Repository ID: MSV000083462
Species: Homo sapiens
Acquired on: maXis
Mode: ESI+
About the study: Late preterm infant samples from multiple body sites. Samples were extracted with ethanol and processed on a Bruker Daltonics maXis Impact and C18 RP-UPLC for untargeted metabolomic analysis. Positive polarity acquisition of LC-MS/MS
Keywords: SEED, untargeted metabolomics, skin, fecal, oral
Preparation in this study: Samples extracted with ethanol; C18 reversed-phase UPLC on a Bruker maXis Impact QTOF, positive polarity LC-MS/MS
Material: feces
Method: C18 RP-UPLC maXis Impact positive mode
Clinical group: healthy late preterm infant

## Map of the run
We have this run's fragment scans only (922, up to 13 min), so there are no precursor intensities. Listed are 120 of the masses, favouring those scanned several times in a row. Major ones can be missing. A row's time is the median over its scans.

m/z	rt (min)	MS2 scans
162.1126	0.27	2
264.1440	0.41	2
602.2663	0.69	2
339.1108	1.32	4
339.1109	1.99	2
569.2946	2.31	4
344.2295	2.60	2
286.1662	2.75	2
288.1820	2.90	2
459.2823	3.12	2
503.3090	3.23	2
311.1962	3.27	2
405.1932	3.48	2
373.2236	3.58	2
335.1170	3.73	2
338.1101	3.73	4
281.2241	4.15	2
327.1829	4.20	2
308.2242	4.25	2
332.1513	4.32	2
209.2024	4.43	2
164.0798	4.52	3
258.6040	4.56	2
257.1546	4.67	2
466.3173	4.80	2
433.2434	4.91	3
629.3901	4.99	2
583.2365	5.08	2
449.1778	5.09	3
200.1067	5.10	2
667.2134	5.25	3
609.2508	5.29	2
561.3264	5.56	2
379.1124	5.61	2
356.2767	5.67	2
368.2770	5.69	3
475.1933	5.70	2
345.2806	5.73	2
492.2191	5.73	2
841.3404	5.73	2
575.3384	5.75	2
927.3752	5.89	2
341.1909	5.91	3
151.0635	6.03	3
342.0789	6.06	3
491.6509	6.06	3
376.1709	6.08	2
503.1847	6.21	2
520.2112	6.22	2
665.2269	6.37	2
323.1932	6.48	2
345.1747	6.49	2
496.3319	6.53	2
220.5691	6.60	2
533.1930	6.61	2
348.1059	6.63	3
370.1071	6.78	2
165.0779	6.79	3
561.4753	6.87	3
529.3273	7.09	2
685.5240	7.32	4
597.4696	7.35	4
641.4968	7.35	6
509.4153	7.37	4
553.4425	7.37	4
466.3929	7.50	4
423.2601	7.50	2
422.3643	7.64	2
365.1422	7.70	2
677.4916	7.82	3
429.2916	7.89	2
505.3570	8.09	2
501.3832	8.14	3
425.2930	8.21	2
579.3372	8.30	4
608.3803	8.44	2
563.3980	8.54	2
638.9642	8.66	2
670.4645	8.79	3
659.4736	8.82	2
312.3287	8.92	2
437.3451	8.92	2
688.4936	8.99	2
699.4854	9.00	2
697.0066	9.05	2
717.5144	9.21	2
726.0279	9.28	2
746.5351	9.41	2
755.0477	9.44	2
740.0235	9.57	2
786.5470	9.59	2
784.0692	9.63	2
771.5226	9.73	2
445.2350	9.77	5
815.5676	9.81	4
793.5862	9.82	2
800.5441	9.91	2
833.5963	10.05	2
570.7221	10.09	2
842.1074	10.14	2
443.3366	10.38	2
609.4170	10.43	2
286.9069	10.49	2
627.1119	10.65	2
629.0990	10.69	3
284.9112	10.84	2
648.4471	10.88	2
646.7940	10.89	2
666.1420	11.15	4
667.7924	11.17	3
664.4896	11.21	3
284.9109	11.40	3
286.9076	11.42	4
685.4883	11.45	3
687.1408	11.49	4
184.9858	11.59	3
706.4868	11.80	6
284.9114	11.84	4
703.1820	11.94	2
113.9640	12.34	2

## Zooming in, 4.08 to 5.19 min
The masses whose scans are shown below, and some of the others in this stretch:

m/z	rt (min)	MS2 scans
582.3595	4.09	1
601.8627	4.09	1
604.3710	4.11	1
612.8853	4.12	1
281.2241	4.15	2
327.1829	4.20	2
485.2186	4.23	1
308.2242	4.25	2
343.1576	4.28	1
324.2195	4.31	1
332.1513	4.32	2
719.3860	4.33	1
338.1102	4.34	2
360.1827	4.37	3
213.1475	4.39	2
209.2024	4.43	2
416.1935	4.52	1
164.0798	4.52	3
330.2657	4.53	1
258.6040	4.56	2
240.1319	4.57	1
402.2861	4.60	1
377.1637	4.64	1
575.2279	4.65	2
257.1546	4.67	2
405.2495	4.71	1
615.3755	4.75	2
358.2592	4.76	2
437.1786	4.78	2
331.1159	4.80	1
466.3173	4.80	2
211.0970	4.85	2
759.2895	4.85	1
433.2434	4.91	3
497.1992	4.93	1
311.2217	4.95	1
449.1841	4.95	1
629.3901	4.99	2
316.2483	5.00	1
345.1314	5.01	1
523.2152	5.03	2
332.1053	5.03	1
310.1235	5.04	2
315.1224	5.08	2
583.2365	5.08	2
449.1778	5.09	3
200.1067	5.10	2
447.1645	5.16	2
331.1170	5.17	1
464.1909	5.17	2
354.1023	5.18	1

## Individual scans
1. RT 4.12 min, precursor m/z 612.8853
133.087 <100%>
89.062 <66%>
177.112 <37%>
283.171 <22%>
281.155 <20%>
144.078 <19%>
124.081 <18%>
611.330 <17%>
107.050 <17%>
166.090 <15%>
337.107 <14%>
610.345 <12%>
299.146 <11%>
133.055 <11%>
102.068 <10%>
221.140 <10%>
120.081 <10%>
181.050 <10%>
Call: By mass alone: 89.062 C4H9O2+. Commonly read as 89.062 (polyethylene glycol unit), though other structures fit.

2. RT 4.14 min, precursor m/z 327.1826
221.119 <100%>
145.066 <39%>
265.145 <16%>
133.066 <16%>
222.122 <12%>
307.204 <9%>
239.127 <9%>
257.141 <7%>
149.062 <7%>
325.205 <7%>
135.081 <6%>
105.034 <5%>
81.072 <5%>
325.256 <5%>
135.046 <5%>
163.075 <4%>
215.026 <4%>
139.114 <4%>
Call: Tentative composition C17H27O6+. Another ion of the same compound would help confirm this. (p = 0.52)

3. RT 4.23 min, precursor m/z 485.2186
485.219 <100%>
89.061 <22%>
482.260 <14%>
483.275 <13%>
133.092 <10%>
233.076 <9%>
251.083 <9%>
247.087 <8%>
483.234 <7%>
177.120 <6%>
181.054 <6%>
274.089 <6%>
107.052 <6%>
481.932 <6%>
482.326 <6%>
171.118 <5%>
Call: Tentative composition C25H34NaO8+. Another ion of the same compound would help confirm this.

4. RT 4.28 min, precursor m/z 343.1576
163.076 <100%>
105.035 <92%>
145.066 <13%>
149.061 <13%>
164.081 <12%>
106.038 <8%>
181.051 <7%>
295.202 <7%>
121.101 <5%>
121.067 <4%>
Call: Tentatively Di(propylene glycol) dibenzoate, CC(COCC(C)OC(=O)c1ccccc1)OC(=O)c1ccccc1 or a related isomer (C20H22O5, [M+H]+). A better scan would help confirm this. (p = 0.61).
Candidates for C20H22O5 [M+H]+, with the chance of each: 40% Di(propylene glycol) dibenzoate, CC(COCC(C)OC(=O)c1ccccc1)OC(=O)c1ccccc1; 22% 2-(2-benzoyloxypropoxy)propyl benzoate, CC(COC(=O)c1ccccc1)OCC(C)OC(=O)c1ccccc1; 11% 3-(3-benzoyloxypropoxy)propyl benzoate, O=C(OCCCOCCCOC(=O)c1ccccc1)c1ccccc1; 4% 3-(2-benzoyloxypropoxy)propyl benzoate, CC(COCCCOC(=O)c1ccccc1)OC(=O)c1ccccc1; 23% not listed

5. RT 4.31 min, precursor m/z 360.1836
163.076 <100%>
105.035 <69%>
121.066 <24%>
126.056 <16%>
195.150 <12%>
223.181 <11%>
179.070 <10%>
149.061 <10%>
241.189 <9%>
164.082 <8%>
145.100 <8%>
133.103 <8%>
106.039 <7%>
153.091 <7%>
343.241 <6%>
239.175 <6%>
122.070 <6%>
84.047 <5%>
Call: Tentative composition C20H26NO5+. Another ion of the same compound would help confirm this. (p = 0.73)

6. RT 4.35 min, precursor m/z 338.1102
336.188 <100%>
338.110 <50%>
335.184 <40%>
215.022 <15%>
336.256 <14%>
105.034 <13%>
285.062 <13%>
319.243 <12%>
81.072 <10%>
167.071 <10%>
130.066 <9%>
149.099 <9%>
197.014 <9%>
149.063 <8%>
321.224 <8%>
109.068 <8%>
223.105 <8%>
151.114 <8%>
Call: By mass alone: 151.114 C10H15O+, 81.072 C6H9+.

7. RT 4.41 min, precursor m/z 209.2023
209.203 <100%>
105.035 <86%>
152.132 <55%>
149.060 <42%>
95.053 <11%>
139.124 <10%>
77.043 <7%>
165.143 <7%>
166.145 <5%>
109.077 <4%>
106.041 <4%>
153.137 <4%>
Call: Fragment formulas: 139.124 C8H15N2+, 109.077 C6H9N2+. Ion C13H25N2+, likely [M+H]+ of C13H24N2; structure open.

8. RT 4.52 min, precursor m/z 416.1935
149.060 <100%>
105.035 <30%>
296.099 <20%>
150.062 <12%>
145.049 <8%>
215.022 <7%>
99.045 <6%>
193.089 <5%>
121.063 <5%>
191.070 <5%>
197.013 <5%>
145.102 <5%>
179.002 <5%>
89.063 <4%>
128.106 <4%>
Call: Fragment formulas: 296.099 C10H18NO9+, 191.070 C11H11O3+, 149.060 C9H9O2+, 145.049 C6H9O4+, 105.035 C7H5O+, 99.045 C5H7O2+. Tentative composition C19H30NO9+. (p = 0.73).
Candidates for C19H26O9 [M+NH4]+, with the chance of each: 20% O=C(O)CCC(=O)OCCOCCOCCOCCOC(=O)c1ccccc1 (in silico); 80% not listed

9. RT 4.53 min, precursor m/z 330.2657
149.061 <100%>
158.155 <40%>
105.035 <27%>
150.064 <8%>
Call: Ion C18H36NO4+, likely [M+H]+ of C18H35NO4; structure open. A better scan would help confirm this. (p = 0.71)

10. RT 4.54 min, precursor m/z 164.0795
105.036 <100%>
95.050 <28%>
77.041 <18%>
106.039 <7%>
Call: Composition C10H11O2+; not identified further. The selected precursor is its M+1 isotope peak. (p = 0.97)

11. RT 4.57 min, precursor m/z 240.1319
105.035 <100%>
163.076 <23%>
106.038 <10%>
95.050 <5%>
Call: Candidate ion formulas, none certain: C11H18N3O3+, score 0.15.

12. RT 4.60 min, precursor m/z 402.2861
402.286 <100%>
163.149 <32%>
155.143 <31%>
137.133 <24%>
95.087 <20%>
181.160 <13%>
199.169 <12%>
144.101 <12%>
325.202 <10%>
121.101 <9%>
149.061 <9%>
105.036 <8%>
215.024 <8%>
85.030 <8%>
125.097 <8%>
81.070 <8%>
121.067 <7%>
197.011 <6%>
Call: Peaks explained: 163.149 C12H19+, 155.143 C10H19O+. Ion C21H40NO6+, likely [M+H]+ of C21H39NO6; structure open. (p = 0.85)

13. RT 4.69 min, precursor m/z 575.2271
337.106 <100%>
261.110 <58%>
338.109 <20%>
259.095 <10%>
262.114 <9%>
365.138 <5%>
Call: Tentative composition C31H36NaO9+. (p = 0.60)

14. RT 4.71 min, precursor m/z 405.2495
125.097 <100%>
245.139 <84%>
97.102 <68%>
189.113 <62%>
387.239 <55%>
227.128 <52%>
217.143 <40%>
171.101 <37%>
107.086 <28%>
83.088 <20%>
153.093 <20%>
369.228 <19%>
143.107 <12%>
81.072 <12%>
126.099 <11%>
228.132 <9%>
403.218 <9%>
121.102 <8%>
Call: Mass differences fit H2O to 387.239, 2 H2O to 369.228. Peaks explained: 245.139 C12H21O5+, 125.097 C8H13O+. Tentative composition C20H37O8+.

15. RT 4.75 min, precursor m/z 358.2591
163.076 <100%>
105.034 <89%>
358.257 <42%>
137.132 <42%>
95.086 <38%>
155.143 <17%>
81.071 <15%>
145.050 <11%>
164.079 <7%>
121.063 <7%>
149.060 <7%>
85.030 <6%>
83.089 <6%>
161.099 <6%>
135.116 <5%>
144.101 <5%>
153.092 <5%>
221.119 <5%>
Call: Tentative composition C19H36NO5+. A better scan would help confirm this. (p = 0.74)

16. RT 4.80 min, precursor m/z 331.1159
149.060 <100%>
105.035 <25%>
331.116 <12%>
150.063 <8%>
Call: Assigned ions: 149.060 C9H9O2+, 105.035 C7H5O+. Ion C16H20NaO6+, likely [M+Na]+ of C16H20O6; structure open. (p = 0.84).
Candidates for C16H20O6 [M+Na]+, with the chance of each: 9% 2-[2-(2-prop-2-enoyloxyethoxy)ethoxy]ethyl benzoate, C=CC(=O)OCCOCCOCCOC(=O)c1ccccc1; 8% CCOC(=O)CC1(C2(c3ccccc3)OCCO2)OCCO1; 83% not listed

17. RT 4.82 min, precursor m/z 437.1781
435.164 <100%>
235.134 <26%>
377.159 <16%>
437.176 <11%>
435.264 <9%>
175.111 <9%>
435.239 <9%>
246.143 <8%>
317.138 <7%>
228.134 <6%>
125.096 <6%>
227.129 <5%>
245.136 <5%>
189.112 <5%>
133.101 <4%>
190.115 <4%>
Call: Mass differences fit C2H4O2 to 377.159. Ion C20H30NaO9+, likely [M+Na]+ of C20H30O9; structure open.

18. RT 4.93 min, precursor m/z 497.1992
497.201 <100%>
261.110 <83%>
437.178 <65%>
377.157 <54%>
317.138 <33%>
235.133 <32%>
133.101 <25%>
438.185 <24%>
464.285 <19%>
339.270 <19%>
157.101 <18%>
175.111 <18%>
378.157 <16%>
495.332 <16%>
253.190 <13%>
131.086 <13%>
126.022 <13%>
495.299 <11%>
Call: Mass differences fit C2H4O2 to 437.178, C6H12O6 to 317.138. Tentative composition C22H34NaO11+. A better scan would help confirm this. (p = 0.72)

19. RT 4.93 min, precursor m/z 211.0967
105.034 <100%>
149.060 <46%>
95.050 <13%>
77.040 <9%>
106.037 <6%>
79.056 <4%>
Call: [M+H]+ of C11H14O4, probably 2-(2-Hydroxyethoxy)ethyl benzoate, O=C(OCCOCCO)c1ccccc1. (p = 0.74). Class: Benzene and substituted derivatives.
Candidates for C11H14O4 [M+H]+, with the chance of each: 74% 2-(2-Hydroxyethoxy)ethyl benzoate, O=C(OCCOCCO)c1ccccc1; 26% not listed

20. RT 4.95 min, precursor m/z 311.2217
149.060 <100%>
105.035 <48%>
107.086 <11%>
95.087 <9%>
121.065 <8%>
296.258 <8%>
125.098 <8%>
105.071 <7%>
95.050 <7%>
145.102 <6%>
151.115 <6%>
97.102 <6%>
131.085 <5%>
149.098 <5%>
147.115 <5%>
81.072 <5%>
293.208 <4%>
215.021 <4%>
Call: Assigned ions: 149.060 C9H9O2+, 107.086 C8H11+, 105.035 C7H5O+. Ion C18H31O4+, likely [M+H]+ of C18H30O4; structure open. (p = 0.74)

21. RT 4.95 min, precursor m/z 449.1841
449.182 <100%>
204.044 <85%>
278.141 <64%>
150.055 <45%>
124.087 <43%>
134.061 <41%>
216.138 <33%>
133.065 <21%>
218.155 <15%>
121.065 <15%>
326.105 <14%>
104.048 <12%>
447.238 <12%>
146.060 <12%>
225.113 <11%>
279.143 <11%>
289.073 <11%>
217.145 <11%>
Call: Tentative composition C21H30NaO9+. A better scan would help confirm this. (p = 0.61)

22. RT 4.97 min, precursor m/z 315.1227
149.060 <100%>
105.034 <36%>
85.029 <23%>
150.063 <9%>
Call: Fragments: 149.060 C9H9O2+, 105.034 C7H5O+, 85.029 C4H5O2+. Tentatively Diethylene glycol dibenzoate, O=C(OCCOCCOC(=O)c1ccccc1)c1ccccc1 (C18H18O5, [M+H]+). (p = 0.55).
Candidates for C18H18O5 [M+H]+, with the chance of each: 55% Diethylene glycol dibenzoate, O=C(OCCOCCOC(=O)c1ccccc1)c1ccccc1; 45% not listed

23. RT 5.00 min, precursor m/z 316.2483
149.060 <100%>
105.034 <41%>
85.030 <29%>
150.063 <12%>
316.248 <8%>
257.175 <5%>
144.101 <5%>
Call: Assigned ions: 257.175 C14H25O4+, 149.060 C9H9O2+, 105.034 C7H5O+, 85.030 C4H5O2+. Tentative composition C17H34NO4+. (p = 0.69)

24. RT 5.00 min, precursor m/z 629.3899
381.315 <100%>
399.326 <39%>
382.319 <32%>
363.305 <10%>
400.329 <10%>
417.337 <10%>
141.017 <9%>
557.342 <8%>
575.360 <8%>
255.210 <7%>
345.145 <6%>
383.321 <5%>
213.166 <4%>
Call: Ion C33H57O11+, likely [M+H]+ of C33H56O11; structure open. Some main peaks are unassigned, so the spectrum may be mixed.

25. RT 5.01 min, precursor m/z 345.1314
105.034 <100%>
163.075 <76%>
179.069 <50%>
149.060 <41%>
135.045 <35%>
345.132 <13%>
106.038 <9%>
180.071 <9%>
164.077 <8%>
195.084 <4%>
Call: No annotation.

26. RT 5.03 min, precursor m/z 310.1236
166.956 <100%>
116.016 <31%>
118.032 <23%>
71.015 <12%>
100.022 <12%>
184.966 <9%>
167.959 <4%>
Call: Tentative composition C12H25NO4PS+. (p = 0.67).
Candidates for C12H24NO4PS [M+H]+, with the chance of each: 13% CCCCOP(=O)(OCCCC)SC=CC(=O)NC (in silico); 87% not listed

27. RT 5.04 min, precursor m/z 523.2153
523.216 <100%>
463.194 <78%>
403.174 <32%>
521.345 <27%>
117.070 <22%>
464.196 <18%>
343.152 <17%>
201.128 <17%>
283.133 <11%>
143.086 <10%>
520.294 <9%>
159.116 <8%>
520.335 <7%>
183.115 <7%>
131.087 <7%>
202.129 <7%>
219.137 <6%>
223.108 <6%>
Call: Mass differences fit C2H4O2 to 463.194, C6H12O6 to 343.152. Peaks explained: 343.152 C18H24NaO5+, 131.087 C10H11+. Ion C24H36NaO11+, likely [M+Na]+ of C24H36O11; structure open. (p = 0.88)

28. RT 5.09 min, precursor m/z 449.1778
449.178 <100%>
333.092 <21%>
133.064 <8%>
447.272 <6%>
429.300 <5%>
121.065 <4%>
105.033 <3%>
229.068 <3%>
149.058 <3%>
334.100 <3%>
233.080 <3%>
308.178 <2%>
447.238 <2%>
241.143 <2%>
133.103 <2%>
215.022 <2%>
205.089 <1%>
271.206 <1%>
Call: Tentative composition C21H30NaO9+. A better scan would help confirm this. (p = 0.86)

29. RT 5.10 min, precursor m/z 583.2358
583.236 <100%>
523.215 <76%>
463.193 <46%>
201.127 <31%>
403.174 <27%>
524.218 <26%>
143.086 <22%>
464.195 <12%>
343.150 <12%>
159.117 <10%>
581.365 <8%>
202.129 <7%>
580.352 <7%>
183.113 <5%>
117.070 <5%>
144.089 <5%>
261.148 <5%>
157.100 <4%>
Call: Mass differences fit C2H4O2 to 523.215, C6H12O6 to 403.174. Peaks explained: 403.174 C20H28NaO7+, 343.150 C18H24NaO5+, 143.086 C11H11+. Tentative composition C26H40NaO13+. (p = 0.58)

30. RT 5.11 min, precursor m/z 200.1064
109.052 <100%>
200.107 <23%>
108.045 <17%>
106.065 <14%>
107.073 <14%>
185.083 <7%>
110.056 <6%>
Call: Tentatively 3-(4-methylanilino)phenol, Cc1ccc(Nc2cccc(O)c2)cc1 or a related isomer (C13H13NO, [M+H]+). (p = 0.51) Class: Benzene and substituted derivatives.

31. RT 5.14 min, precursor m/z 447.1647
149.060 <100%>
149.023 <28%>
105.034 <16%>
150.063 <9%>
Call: Assigned product ions: 149.060 C9H9O2+, 149.023 C8H5O3+, 105.034 C7H5O+. Ion C23H27O9+, likely [M+H]+ of C23H26O9; structure open. (p = 0.70). Class: Benzene and substituted derivatives.
Candidates for C23H26O9 [M+H]+, with the chance of each: 13% O=C(OCCOCCOCCOCCOC(=O)c1ccccc1C(=O)O)c1ccccc1 (in silico); 6% O=C(OCCOCCOC(=O)c1ccccc1C(=O)OCCOCCO)c1ccccc1 (in silico); 81% not listed

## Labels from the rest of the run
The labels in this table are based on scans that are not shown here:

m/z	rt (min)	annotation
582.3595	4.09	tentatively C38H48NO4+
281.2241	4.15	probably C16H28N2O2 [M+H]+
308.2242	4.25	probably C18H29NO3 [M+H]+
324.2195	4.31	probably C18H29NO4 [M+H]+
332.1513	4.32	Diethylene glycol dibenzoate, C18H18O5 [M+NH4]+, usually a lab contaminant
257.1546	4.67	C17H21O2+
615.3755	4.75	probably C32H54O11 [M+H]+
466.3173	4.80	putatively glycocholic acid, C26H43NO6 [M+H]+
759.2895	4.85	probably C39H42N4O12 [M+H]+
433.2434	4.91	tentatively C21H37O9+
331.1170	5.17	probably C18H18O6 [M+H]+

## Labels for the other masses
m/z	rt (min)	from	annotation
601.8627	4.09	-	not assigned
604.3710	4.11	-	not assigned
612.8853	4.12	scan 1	not assigned
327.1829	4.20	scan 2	tentatively C17H27O6+
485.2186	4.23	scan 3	tentatively C25H34NaO8+
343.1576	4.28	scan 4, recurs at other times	tentatively Di(propylene glycol) dibenzoate or an isomer, C20H22O5 [M+H]+, usually a lab contaminant (perhaps background, or a peak's tail)
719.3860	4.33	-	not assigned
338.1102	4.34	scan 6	not assigned
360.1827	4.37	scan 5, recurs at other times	tentatively C20H26NO5+ (perhaps background, or a peak's tail)
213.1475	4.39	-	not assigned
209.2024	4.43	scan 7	probably C13H24N2 [M+H]+
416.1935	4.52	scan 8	tentatively C19H30NO9+
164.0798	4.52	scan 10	perhaps an isotope peak of C10H11O2+
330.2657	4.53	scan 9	probably C18H35NO4 [M+H]+
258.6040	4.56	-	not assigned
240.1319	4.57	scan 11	not assigned
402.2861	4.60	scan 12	probably C21H39NO6 [M+H]+
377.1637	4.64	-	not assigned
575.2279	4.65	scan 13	tentatively C31H36NaO9+
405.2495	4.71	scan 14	tentatively C20H37O8+
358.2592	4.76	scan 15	tentatively C19H36NO5+
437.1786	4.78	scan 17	probably C20H30O9 [M+Na]+
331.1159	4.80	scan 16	probably C16H20O6 [M+Na]+
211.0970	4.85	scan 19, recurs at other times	likely 2-(2-Hydroxyethoxy)ethyl benzoate, C11H14O4 [M+H]+, usually a lab contaminant (perhaps background, or a peak's tail)
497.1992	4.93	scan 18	tentatively C22H34NaO11+
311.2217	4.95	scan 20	probably C18H30O4 [M+H]+
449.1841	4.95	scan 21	tentatively C21H30NaO9+
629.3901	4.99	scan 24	probably C33H56O11 [M+H]+ (the spectrum may be mixed)
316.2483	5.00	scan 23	tentatively C17H34NO4+
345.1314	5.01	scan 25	not assigned
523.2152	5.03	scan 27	probably C24H36O11 [M+Na]+
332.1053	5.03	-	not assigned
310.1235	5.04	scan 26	tentatively C12H25NO4PS+
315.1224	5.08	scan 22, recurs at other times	tentatively Diethylene glycol dibenzoate, C18H18O5 [M+H]+, usually a lab contaminant (perhaps background, or a peak's tail)
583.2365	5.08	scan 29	tentatively C26H40NaO13+
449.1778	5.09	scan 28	tentatively C21H30NaO9+
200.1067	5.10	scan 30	tentatively 3-(4-methylanilino)phenol or an isomer, C13H13NO [M+H]+
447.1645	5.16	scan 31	probably C23H26O9 [M+H]+
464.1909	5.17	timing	probably [M+NH4]+ of the molecule that gives 447.1645 (C23H26O9)
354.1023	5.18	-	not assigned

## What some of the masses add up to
- At 5.16 min, 2 masses probably come from one molecule, C23H26O9: 447.1645 [M+H]+ and 464.1909 [M+NH4]+.